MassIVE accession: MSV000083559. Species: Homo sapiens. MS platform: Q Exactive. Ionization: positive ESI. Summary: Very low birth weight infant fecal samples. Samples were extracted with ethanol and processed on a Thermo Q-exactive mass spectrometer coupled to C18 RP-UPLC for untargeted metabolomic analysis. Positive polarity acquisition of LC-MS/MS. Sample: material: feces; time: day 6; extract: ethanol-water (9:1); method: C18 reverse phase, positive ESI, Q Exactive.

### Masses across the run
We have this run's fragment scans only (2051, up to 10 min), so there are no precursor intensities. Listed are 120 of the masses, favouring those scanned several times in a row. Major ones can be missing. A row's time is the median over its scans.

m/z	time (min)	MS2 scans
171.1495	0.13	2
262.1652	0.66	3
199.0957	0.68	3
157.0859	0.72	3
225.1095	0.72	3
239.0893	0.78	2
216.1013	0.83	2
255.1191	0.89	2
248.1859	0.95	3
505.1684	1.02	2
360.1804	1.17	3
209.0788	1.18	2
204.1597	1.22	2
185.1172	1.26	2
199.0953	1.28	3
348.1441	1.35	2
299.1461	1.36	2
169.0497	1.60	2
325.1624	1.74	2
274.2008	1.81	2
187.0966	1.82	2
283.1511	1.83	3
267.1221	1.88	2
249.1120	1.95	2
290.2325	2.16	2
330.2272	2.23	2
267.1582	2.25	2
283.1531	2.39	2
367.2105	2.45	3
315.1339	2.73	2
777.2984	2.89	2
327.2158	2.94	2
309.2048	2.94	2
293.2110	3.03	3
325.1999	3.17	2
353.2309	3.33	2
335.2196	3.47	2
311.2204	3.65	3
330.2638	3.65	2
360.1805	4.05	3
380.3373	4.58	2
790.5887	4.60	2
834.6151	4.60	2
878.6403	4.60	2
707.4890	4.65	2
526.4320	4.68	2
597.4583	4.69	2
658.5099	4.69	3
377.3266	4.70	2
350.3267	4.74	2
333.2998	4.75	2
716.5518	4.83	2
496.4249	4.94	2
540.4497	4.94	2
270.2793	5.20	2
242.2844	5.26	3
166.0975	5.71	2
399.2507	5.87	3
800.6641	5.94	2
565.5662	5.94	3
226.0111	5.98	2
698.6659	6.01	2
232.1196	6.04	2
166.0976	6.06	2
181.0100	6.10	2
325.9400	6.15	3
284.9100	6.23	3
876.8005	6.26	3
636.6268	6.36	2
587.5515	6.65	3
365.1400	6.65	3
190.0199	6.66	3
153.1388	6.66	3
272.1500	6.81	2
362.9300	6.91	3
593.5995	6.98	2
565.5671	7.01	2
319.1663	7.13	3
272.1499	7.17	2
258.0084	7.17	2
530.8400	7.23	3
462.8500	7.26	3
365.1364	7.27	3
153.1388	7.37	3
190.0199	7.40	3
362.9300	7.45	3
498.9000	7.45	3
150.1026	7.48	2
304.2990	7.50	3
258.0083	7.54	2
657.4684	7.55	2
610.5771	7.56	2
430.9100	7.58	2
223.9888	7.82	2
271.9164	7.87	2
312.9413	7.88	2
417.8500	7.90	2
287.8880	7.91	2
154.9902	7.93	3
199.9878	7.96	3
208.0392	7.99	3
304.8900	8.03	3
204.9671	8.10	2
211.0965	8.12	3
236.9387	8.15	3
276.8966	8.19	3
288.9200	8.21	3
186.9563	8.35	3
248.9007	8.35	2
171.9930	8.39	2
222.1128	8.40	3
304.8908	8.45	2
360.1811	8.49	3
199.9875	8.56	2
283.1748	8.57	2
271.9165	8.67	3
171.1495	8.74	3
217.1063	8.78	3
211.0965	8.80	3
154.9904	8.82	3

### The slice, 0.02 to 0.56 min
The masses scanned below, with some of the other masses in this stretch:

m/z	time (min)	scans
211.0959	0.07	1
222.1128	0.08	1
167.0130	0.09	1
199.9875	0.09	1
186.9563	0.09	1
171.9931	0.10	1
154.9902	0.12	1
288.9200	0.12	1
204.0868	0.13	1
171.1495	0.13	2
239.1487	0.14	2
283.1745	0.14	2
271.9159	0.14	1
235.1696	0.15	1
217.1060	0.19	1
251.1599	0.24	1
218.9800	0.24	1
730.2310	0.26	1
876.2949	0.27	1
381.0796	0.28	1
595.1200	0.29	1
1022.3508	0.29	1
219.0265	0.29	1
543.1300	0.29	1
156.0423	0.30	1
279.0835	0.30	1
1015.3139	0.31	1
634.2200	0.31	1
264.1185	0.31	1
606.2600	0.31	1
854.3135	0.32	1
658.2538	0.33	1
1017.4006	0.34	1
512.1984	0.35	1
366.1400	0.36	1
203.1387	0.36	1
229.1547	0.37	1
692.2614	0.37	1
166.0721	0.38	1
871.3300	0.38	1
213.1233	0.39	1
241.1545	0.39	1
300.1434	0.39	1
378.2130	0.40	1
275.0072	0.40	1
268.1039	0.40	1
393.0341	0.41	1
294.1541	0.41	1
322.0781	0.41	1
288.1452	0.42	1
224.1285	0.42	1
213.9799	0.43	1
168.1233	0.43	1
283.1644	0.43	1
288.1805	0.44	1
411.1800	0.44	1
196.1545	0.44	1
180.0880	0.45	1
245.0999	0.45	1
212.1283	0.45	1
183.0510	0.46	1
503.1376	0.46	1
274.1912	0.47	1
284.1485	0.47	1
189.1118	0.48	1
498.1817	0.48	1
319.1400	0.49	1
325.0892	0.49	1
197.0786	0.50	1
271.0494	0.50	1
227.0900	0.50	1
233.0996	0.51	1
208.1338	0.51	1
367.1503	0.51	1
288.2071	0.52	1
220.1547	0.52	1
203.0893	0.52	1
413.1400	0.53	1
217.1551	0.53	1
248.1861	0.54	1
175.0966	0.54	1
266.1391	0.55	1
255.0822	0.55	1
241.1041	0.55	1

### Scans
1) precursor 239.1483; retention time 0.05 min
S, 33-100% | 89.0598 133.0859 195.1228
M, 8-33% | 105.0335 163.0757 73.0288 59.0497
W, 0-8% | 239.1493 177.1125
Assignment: Composition C10H23O6+; not identified further. Estimated probability 1.00. Class: Organooxygen compounds. Possibly formed in the source.

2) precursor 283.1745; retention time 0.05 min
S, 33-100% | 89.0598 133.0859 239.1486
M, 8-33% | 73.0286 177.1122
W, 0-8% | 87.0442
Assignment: Neutral formula C12H26O7 ([M+H]+); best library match Hexaethylene glycol, SMILES OCCOCCOCCOCCOCCOCCO. Compound class: Organic oxygen compounds > Organooxygen compounds.

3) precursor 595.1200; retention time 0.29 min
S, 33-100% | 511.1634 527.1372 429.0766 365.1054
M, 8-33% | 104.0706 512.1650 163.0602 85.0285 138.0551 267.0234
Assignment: By mass alone: 104.0706 C4H10NO2+, 85.0285 C4H5O2+.

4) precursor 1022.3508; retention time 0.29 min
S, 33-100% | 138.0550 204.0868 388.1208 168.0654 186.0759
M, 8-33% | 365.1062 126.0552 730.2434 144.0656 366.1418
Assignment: Best ion formula, uncertain: C38H65NNaO29+. Another ion of the same compound would help confirm this. Estimated probability 0.72.

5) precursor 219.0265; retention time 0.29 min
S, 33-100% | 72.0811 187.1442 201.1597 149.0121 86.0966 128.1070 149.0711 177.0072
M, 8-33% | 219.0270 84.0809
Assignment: No confident match or formula.

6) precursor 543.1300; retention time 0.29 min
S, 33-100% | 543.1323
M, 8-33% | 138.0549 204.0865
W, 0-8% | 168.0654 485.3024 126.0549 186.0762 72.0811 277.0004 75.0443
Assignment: By mass alone: 75.0443 C3H7O2+, 72.0811 C4H10N+. Ranked ion formulas (unconfirmed): C18H27N2O17+, score 0.09.

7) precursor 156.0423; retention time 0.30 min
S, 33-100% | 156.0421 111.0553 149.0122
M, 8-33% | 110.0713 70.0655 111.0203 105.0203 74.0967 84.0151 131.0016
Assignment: Precursor loses CH3NO to 111.0203.

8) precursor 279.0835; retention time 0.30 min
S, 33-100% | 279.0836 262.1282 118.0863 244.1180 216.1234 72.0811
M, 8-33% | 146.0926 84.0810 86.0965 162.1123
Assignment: By mass alone: 118.0863 C5H12NO2+, 86.0965 C5H12N+, 84.0810 C5H10N+, 72.0811 C4H10N+. Commonly read as 86.0965 (leucine or isoleucine immonium), 84.0810 (lysine or pipecolate immonium), though other structures fit.

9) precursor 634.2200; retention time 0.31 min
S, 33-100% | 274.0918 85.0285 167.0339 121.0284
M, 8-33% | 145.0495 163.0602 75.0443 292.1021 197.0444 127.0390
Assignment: C23H40NO19+; most likely C23H39NO19 as [M+H]+. No structure assigned. Estimated probability 1.00.

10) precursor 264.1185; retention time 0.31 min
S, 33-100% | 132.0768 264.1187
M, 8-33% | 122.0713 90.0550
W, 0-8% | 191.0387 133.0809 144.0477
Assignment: Precursor loses C5H8O4 to 132.0768. Fragment formulas: 132.0768 C4H10N3O2+, 122.0713 C6H8N3+. C9H18N3O6+; most likely C9H17N3O6 as [M+H]+. No structure assigned. Estimated probability 0.87. Class: Carboxylic acids and derivatives.
Candidates for C9H17N3O6 [M+H]+, with the chance of each:
Creatine riboside, CN(CC(=O)O)C(N)=NC1OC(CO)C(O)C1O (0.50)
CN(CC(=O)OC1OCC(O)C(O)C1O)C(=N)N (in silico) (0.03)
not listed (0.47)

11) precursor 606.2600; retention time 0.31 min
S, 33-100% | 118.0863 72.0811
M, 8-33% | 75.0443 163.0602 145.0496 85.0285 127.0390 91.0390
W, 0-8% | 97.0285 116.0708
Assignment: Best ion formula, uncertain: C23H44NO17+. Estimated probability 0.50.

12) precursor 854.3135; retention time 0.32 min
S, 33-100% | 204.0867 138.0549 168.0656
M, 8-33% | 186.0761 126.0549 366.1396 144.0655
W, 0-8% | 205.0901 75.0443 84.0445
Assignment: Assigned ions: 204.0867 C8H14NO5+, 138.0549 C7H8NO2+. C32H56NO25+; most likely C32H55NO25 as [M+H]+. No structure assigned. Estimated probability 0.99. Class: Organooxygen compounds.
Candidates for C32H55NO25 [M+H]+, with the chance of each:
CC(=O)NC1C(OC2C(O)C(CO)OC(OC3C(CO)OC(O)C(O)C3O)C2O)OC(CO)C(OC2OC(C)C(O)C(O)C2O)C1OC1OC(CO)C(O)C(O)C1O (0.05)
Glycan LNFP III, CC(=O)NC1C(OC2C(O)C(CO)OC(OC3C(CO)OC(O)C(O)C3O)C2O)OC(CO)C(OC2OC(CO)C(O)C(O)C2O)C1OC1OC(C)C(O)C(O)C1O (0.05)
CC(=O)NC1C(OC2C(CO)OC(OC3C(CO)OC(O)C(O)C3O)C(O)C2O)OC(CO)C(OC2OC(CO)C(O)C(O)C2O)C1OC1OC(C)C(O)C(O)C1O (0.04)
Lacto-N-fucopentaose-2, CC(=O)NC1C(OC2C(O)C(CO)OC(OC(C(O)CO)C(O)C(O)C=O)C2O)OC(CO)C(OC2OC(C)C(O)C(O)C2O)C1OC1OC(CO)C(O)C(O)C1O (0.04)
not listed (0.82)

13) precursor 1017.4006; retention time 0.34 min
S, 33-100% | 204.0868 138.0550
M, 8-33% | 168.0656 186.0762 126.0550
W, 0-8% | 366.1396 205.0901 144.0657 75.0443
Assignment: Best ion formula, uncertain: C38H69N2O29+. Another ion of the same compound would help confirm this. Estimated probability 0.55.

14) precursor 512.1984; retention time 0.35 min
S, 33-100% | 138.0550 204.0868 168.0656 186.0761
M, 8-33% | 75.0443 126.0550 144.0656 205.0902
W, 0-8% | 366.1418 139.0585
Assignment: [M+H-H2O]+ of C20H35NO15; a weak lead is globo-H, CC(=O)NC1C(O)OC(CO)C(O)C1OC1OC(CO)C(O)C(O)C1OC1OC(C)C(O)C(O)C1O or something close to it. Estimated probability 0.52. Class: Organooxygen compounds.
Candidates for C20H35NO15 [M+H-H2O]+, with the chance of each:
globo-H, CC(=O)NC1C(O)OC(CO)C(O)C1OC1OC(CO)C(O)C(O)C1OC1OC(C)C(O)C(O)C1O (0.26)
Glycan Le-X Trisaccharide, CC(=O)NC1C(O)OC(CO)C(OC2OC(CO)C(O)C(O)C2O)C1OC1OC(C)C(O)C(O)C1O (0.08)
Glycan Le-A Trisaccharide, CC(=O)NC1C(O)OC(CO)C(OC2OC(C)C(O)C(O)C2O)C1OC1OC(CO)C(O)C(O)C1O (0.06)
not listed (0.60)

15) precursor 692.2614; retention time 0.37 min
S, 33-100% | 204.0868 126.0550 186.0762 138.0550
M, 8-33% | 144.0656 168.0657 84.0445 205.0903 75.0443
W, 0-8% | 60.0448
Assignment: [M+H]+ of C26H45NO20; a weak lead is alpha-Galp-(1->4)-[alpha-Fucp-(1->2)]-Galp-(1->4)-GlcpNAc, CC(=O)NC1C(O)OC(CO)C(OC2OC(CO)C(OC3OC(CO)C(O)C(O)C3O)C(O)C2OC2OC(C)C(O)C(O)C2O)C1O or something close to it. Estimated probability 0.52. Class: Organooxygen compounds.

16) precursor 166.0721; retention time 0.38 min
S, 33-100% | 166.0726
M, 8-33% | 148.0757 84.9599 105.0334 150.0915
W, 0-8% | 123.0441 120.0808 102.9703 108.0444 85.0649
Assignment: Composition C6H8N5O+; not identified further. A better scan would help confirm this.

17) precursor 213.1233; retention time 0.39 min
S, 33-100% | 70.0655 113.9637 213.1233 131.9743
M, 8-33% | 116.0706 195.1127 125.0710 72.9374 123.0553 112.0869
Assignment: Precursor loses H2O to 195.1127. [M+H]+ of C10H16N2O3; a weak lead is Pro-Pro, O=C(O)C1CCCN1C(=O)C1CCCN1 or something close to it. Estimated probability 0.61. Class: Carboxylic acids and derivatives.

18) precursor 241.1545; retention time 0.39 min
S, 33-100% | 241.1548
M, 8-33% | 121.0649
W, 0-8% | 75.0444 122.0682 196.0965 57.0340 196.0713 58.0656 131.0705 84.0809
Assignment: C12H21N2O3+; most likely C12H17NO3 as [M+NH4]+. No structure assigned. Estimated probability 0.81.

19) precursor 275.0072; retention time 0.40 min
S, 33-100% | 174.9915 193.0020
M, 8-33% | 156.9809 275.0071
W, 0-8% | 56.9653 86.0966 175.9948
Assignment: Reads as metal adduct ion. Estimated probability 0.89.

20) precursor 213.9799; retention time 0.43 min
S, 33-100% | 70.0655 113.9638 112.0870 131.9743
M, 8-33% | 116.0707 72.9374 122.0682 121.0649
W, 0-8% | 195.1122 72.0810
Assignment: Reads as inorganic or metal-containing ion. Estimated probability 0.80.

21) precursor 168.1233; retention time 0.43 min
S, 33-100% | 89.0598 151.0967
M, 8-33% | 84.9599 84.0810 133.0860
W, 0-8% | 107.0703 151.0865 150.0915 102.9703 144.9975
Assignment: Precursor loses NH3 to 151.0967, H2O + NH3 to 133.0860. Assigned product ions: 151.0967 C6H15O4+, 133.0860 C6H13O3+, 107.0703 C4H11O3+, 89.0598 C4H9O2+. [M+NH4]+ of C6H14O4; best candidate, uncertain: Triethylene glycol, OCCOCCOCCO. Estimated probability 0.51.
Candidates for C6H14O4 [M+NH4]+, with the chance of each:
Triethylene glycol, OCCOCCOCCO (0.51)
1-[1-(1-hydroxyethoxy)ethoxy]ethanol, CC(O)OC(C)OC(C)O (0.03)
not listed (0.46)

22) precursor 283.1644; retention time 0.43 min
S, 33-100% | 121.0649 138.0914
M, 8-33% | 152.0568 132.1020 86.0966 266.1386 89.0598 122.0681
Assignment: Precursor loses NH3 to 266.1386. Assigned ions: 138.0914 C8H12NO+, 121.0649 C8H9O+. Best ion formula, uncertain: C14H23N2O4+. Estimated probability 0.67.

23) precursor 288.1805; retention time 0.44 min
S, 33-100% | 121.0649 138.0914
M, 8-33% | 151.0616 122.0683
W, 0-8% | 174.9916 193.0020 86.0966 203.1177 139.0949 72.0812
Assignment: By mass alone: 86.0966 C5H12N+. Ranked ion formulas (unconfirmed): C14H26NO5+, score 0.38.

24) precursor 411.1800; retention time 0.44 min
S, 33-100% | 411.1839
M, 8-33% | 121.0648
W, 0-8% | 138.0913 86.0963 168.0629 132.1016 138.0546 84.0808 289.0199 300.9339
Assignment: By mass alone: 86.0963 C5H12N+, 84.0808 C5H10N+. Commonly read as 86.0963 (leucine or isoleucine immonium), though other structures fit.

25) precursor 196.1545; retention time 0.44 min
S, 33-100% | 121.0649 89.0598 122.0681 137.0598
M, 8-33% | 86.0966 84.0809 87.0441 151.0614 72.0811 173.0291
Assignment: Composition C8H22NO4+; not identified further. A better scan would help confirm this.

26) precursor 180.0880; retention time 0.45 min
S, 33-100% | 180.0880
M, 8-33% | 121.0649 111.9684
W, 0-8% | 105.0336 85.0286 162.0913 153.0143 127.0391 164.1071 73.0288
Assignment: Composition C7H10N5O+; not identified further. A better scan would help confirm this.

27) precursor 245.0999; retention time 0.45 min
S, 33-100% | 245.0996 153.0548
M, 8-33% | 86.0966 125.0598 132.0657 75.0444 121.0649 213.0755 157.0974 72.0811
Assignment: By mass alone: 86.0966 C5H12N+, 75.0444 C3H7O2+, 72.0811 C4H10N+. Commonly read as 86.0966 (leucine or isoleucine immonium), though other structures fit.

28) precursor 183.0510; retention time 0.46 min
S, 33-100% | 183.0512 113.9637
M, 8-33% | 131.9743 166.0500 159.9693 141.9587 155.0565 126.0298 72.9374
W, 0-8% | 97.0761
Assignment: Precursor loses CO to 155.0565. Composition C6H7N4O3+; not identified further. A better scan would help confirm this.

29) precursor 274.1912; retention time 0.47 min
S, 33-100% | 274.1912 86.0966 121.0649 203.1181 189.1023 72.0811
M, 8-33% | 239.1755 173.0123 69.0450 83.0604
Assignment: Fragments: 203.1181 C12H15N2O+, 189.1023 C11H13N2O+, 121.0649 C8H9O+, 86.0966 C5H12N+, 72.0811 C4H10N+, 69.0450 C3H5N2+. Best ion formula, uncertain: C16H24N3O+. Estimated probability 0.53.
Candidates for C16H23N3O [M+H]+, with the chance of each:
4-N-(6-methoxy-4-methylquinolin-8-yl)pentane-1,4-diamine, COc1cc(NC(C)CCCN)c2nccc(C)c2c1 (0.14)
not listed (0.86)

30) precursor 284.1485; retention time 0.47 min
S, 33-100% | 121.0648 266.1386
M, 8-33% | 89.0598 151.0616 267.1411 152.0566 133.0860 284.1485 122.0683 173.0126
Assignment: Precursor loses H2O to 266.1386. C14H22NO5+; most likely C14H21NO5 as [M+H]+. No structure assigned. Estimated probability 0.71.

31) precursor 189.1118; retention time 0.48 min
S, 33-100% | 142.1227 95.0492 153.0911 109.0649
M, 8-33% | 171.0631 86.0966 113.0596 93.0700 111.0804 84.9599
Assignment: Precursor loses 2 H2O to 153.0911. By mass alone: 86.0966 C5H12N+. Commonly read as 86.0966 (leucine or isoleucine immonium), though other structures fit.

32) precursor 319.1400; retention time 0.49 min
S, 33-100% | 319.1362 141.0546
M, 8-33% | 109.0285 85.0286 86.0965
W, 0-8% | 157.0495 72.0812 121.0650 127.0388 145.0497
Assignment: By mass alone: 86.0965 C5H12N+, 85.0286 C4H5O2+, 72.0812 C4H10N+. Commonly read as 86.0965 (leucine or isoleucine immonium), though other structures fit. Ranked ion formulas (unconfirmed): C15H19N4O4+, score 0.34.

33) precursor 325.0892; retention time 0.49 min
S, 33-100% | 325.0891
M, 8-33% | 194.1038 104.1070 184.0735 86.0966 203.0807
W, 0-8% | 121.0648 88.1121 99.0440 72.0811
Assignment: By mass alone: 104.1070 C5H14NO+, 88.1121 C5H14N+, 86.0966 C5H12N+, 72.0811 C4H10N+. Commonly read as 104.1070 (choline), though other structures fit. Ranked ion formulas (unconfirmed): C11H21N2O5S2+, score 0.09.

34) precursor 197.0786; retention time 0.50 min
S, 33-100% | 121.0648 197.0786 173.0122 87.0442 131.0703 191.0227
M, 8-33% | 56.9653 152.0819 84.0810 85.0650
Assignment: By mass alone: 87.0442 C4H7O2+.

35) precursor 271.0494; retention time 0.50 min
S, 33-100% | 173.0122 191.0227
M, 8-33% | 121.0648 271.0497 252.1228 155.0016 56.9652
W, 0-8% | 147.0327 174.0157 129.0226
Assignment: Reads as metal adduct ion. Estimated probability 0.67.

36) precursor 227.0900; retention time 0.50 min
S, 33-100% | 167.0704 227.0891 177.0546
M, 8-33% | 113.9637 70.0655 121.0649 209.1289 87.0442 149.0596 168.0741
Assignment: By mass alone: 87.0442 C4H7O2+, 70.0655 C4H8N+. Commonly read as 70.0655 (proline immonium), though other structures fit.

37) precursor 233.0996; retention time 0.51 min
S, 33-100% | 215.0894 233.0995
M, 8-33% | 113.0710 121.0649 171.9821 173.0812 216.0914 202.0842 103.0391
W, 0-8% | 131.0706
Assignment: Precursor loses H2O to 215.0894. By mass alone: 113.0710 C5H9N2O+. Ranked ion formulas (unconfirmed): C8H18NaO6+, score 0.09.

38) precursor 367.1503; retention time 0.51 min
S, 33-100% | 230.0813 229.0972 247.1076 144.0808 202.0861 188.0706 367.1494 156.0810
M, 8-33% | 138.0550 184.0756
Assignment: [M+H]+ of C17H22N2O7; probably 1-beta-D-Glucopyranosyl-L-tryptophan, NC(Cc1cn(C2OC(CO)C(O)C(O)C2O)c2ccccc12)C(=O)O or a near isomer. Estimated probability 0.75.

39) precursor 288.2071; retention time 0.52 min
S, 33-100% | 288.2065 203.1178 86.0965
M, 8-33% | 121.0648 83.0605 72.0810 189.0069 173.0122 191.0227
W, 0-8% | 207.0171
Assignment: Peaks explained: 203.1178 C12H15N2O+, 121.0648 C8H9O+, 86.0965 C5H12N+, 83.0605 C4H7N2+. C17H26N3O+; most likely C17H25N3O as [M+H]+. No structure assigned. Estimated probability 0.84.
Candidates for C17H25N3O [M+H]+, with the chance of each:
Proxazole, CCC(c1ccccc1)c1noc(CCN(CC)CC)n1 (0.25)
not listed (0.75)

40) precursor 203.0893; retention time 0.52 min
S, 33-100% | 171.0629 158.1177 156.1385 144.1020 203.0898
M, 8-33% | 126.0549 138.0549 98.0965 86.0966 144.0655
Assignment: Precursor loses CH4O to 171.0629. By mass alone: 144.0655 C6H10NO3+, 98.0965 C6H12N+.

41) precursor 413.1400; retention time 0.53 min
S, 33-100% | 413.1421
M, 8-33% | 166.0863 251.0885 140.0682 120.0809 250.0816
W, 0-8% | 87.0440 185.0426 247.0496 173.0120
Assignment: Precursor loses C6H10O5 to 251.0885. By mass alone: 120.0809 C8H10N+, 87.0440 C4H7O2+. Commonly read as 120.0809 (phenylalanine immonium), though other structures fit.

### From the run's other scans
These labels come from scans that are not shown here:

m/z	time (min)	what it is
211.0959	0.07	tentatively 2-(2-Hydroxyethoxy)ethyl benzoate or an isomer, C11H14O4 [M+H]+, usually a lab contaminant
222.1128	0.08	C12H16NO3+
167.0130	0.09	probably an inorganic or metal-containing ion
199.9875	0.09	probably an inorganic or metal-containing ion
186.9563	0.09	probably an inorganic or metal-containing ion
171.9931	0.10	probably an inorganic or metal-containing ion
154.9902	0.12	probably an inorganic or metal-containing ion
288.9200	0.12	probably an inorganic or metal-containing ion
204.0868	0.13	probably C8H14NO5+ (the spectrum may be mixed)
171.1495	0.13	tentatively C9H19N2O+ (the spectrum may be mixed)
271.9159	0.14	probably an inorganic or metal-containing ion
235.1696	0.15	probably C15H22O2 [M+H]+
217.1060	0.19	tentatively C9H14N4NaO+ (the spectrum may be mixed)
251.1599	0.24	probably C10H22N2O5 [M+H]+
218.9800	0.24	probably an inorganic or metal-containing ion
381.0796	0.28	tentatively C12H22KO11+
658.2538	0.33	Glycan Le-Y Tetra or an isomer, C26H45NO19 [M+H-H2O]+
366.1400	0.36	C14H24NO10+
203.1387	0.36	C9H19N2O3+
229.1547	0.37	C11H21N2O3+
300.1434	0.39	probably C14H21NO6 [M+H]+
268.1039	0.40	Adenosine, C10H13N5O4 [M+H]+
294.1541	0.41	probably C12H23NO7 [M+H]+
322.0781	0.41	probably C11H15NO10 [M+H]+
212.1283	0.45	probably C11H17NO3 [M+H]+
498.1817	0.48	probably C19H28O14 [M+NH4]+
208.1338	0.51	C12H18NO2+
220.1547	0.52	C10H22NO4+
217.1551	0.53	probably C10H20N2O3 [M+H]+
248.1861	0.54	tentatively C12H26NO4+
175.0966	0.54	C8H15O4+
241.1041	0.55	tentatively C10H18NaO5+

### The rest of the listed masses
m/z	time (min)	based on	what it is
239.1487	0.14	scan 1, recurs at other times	C10H23O6+ (perhaps background, or a peak's tail)
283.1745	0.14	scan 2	putatively Hexaethylene glycol, C12H26O7 [M+H]+, usually a lab contaminant
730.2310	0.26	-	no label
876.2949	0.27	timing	probably [M+Na]+ of the molecule that gives 854.3135 (C32H55NO25)
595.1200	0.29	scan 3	no label
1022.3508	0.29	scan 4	tentatively C38H65NNaO29+
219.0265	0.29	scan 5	no label
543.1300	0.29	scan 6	no label
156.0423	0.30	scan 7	no label
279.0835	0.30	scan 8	no label
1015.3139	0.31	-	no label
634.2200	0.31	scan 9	probably C23H39NO19 [M+H]+
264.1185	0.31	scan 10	probably C9H17N3O6 [M+H]+
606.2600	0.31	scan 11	tentatively C23H44NO17+
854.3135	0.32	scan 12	probably C32H55NO25 [M+H]+
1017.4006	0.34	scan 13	tentatively C38H69N2O29+
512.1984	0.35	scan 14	tentatively globo-H or an isomer, C20H35NO15 [M+H-H2O]+
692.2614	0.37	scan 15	tentatively alpha-Galp-(1->4)-[alpha-Fucp-(1->2)]-Galp-(1->4)-GlcpNAc or an isomer, C26H45NO20 [M+H]+
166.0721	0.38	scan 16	probably C6H8N5O+
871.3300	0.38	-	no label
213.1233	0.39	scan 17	tentatively Pro-Pro or an isomer, C10H16N2O3 [M+H]+
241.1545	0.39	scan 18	probably C12H17NO3 [M+NH4]+
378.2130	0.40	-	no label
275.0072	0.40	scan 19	probably a metal adduct ion
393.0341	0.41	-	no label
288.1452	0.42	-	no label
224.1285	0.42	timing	probably [M+H]+ of the molecule that gives 241.1545 (C12H17NO3)
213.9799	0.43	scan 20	probably an inorganic or metal-containing ion
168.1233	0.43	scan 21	tentatively Triethylene glycol, C6H14O4 [M+NH4]+, usually a lab contaminant
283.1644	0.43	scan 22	tentatively C14H23N2O4+
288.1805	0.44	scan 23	no label
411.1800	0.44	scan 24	no label
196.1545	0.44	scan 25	probably C8H22NO4+
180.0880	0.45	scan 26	probably C7H10N5O+
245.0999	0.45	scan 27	no label
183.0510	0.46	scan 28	probably C6H7N4O3+
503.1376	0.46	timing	probably [M+Na]+ of the molecule that gives 498.1817 (C19H28O14)
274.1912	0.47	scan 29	tentatively C16H24N3O+
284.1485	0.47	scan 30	probably C14H21NO5 [M+H]+
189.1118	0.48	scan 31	no label
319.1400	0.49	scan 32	no label
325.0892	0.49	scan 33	no label
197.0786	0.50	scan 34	no label
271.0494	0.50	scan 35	probably a metal adduct ion
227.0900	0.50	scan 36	no label
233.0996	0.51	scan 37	no label
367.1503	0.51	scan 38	likely 1-beta-D-Glucopyranosyl-L-tryptophan or an isomer, C17H22N2O7 [M+H]+
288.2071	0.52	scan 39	probably C17H25N3O [M+H]+
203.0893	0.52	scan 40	no label
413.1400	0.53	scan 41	no label
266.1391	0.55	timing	probably [M+H-H2O]+ of the molecule that gives 284.1485 (C14H21NO5)
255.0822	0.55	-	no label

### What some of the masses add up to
- At 0.32 min, 2 masses probably come from one molecule, C32H55NO25: 854.3135 [M+H]+ and 876.2949 [M+Na]+.
- At 0.39 min, 2 masses probably come from one molecule, C12H17NO3: 241.1545 [M+NH4]+ and 224.1285 [M+H]+.
- At 0.47 min, 2 masses probably come from one molecule, C14H21NO5: 284.1485 [M+H]+ and 266.1391 [M+H-H2O]+.
- At 0.48 min, 2 masses probably come from one molecule, C19H28O14: 498.1817 [M+NH4]+ and 503.1376 [M+Na]+.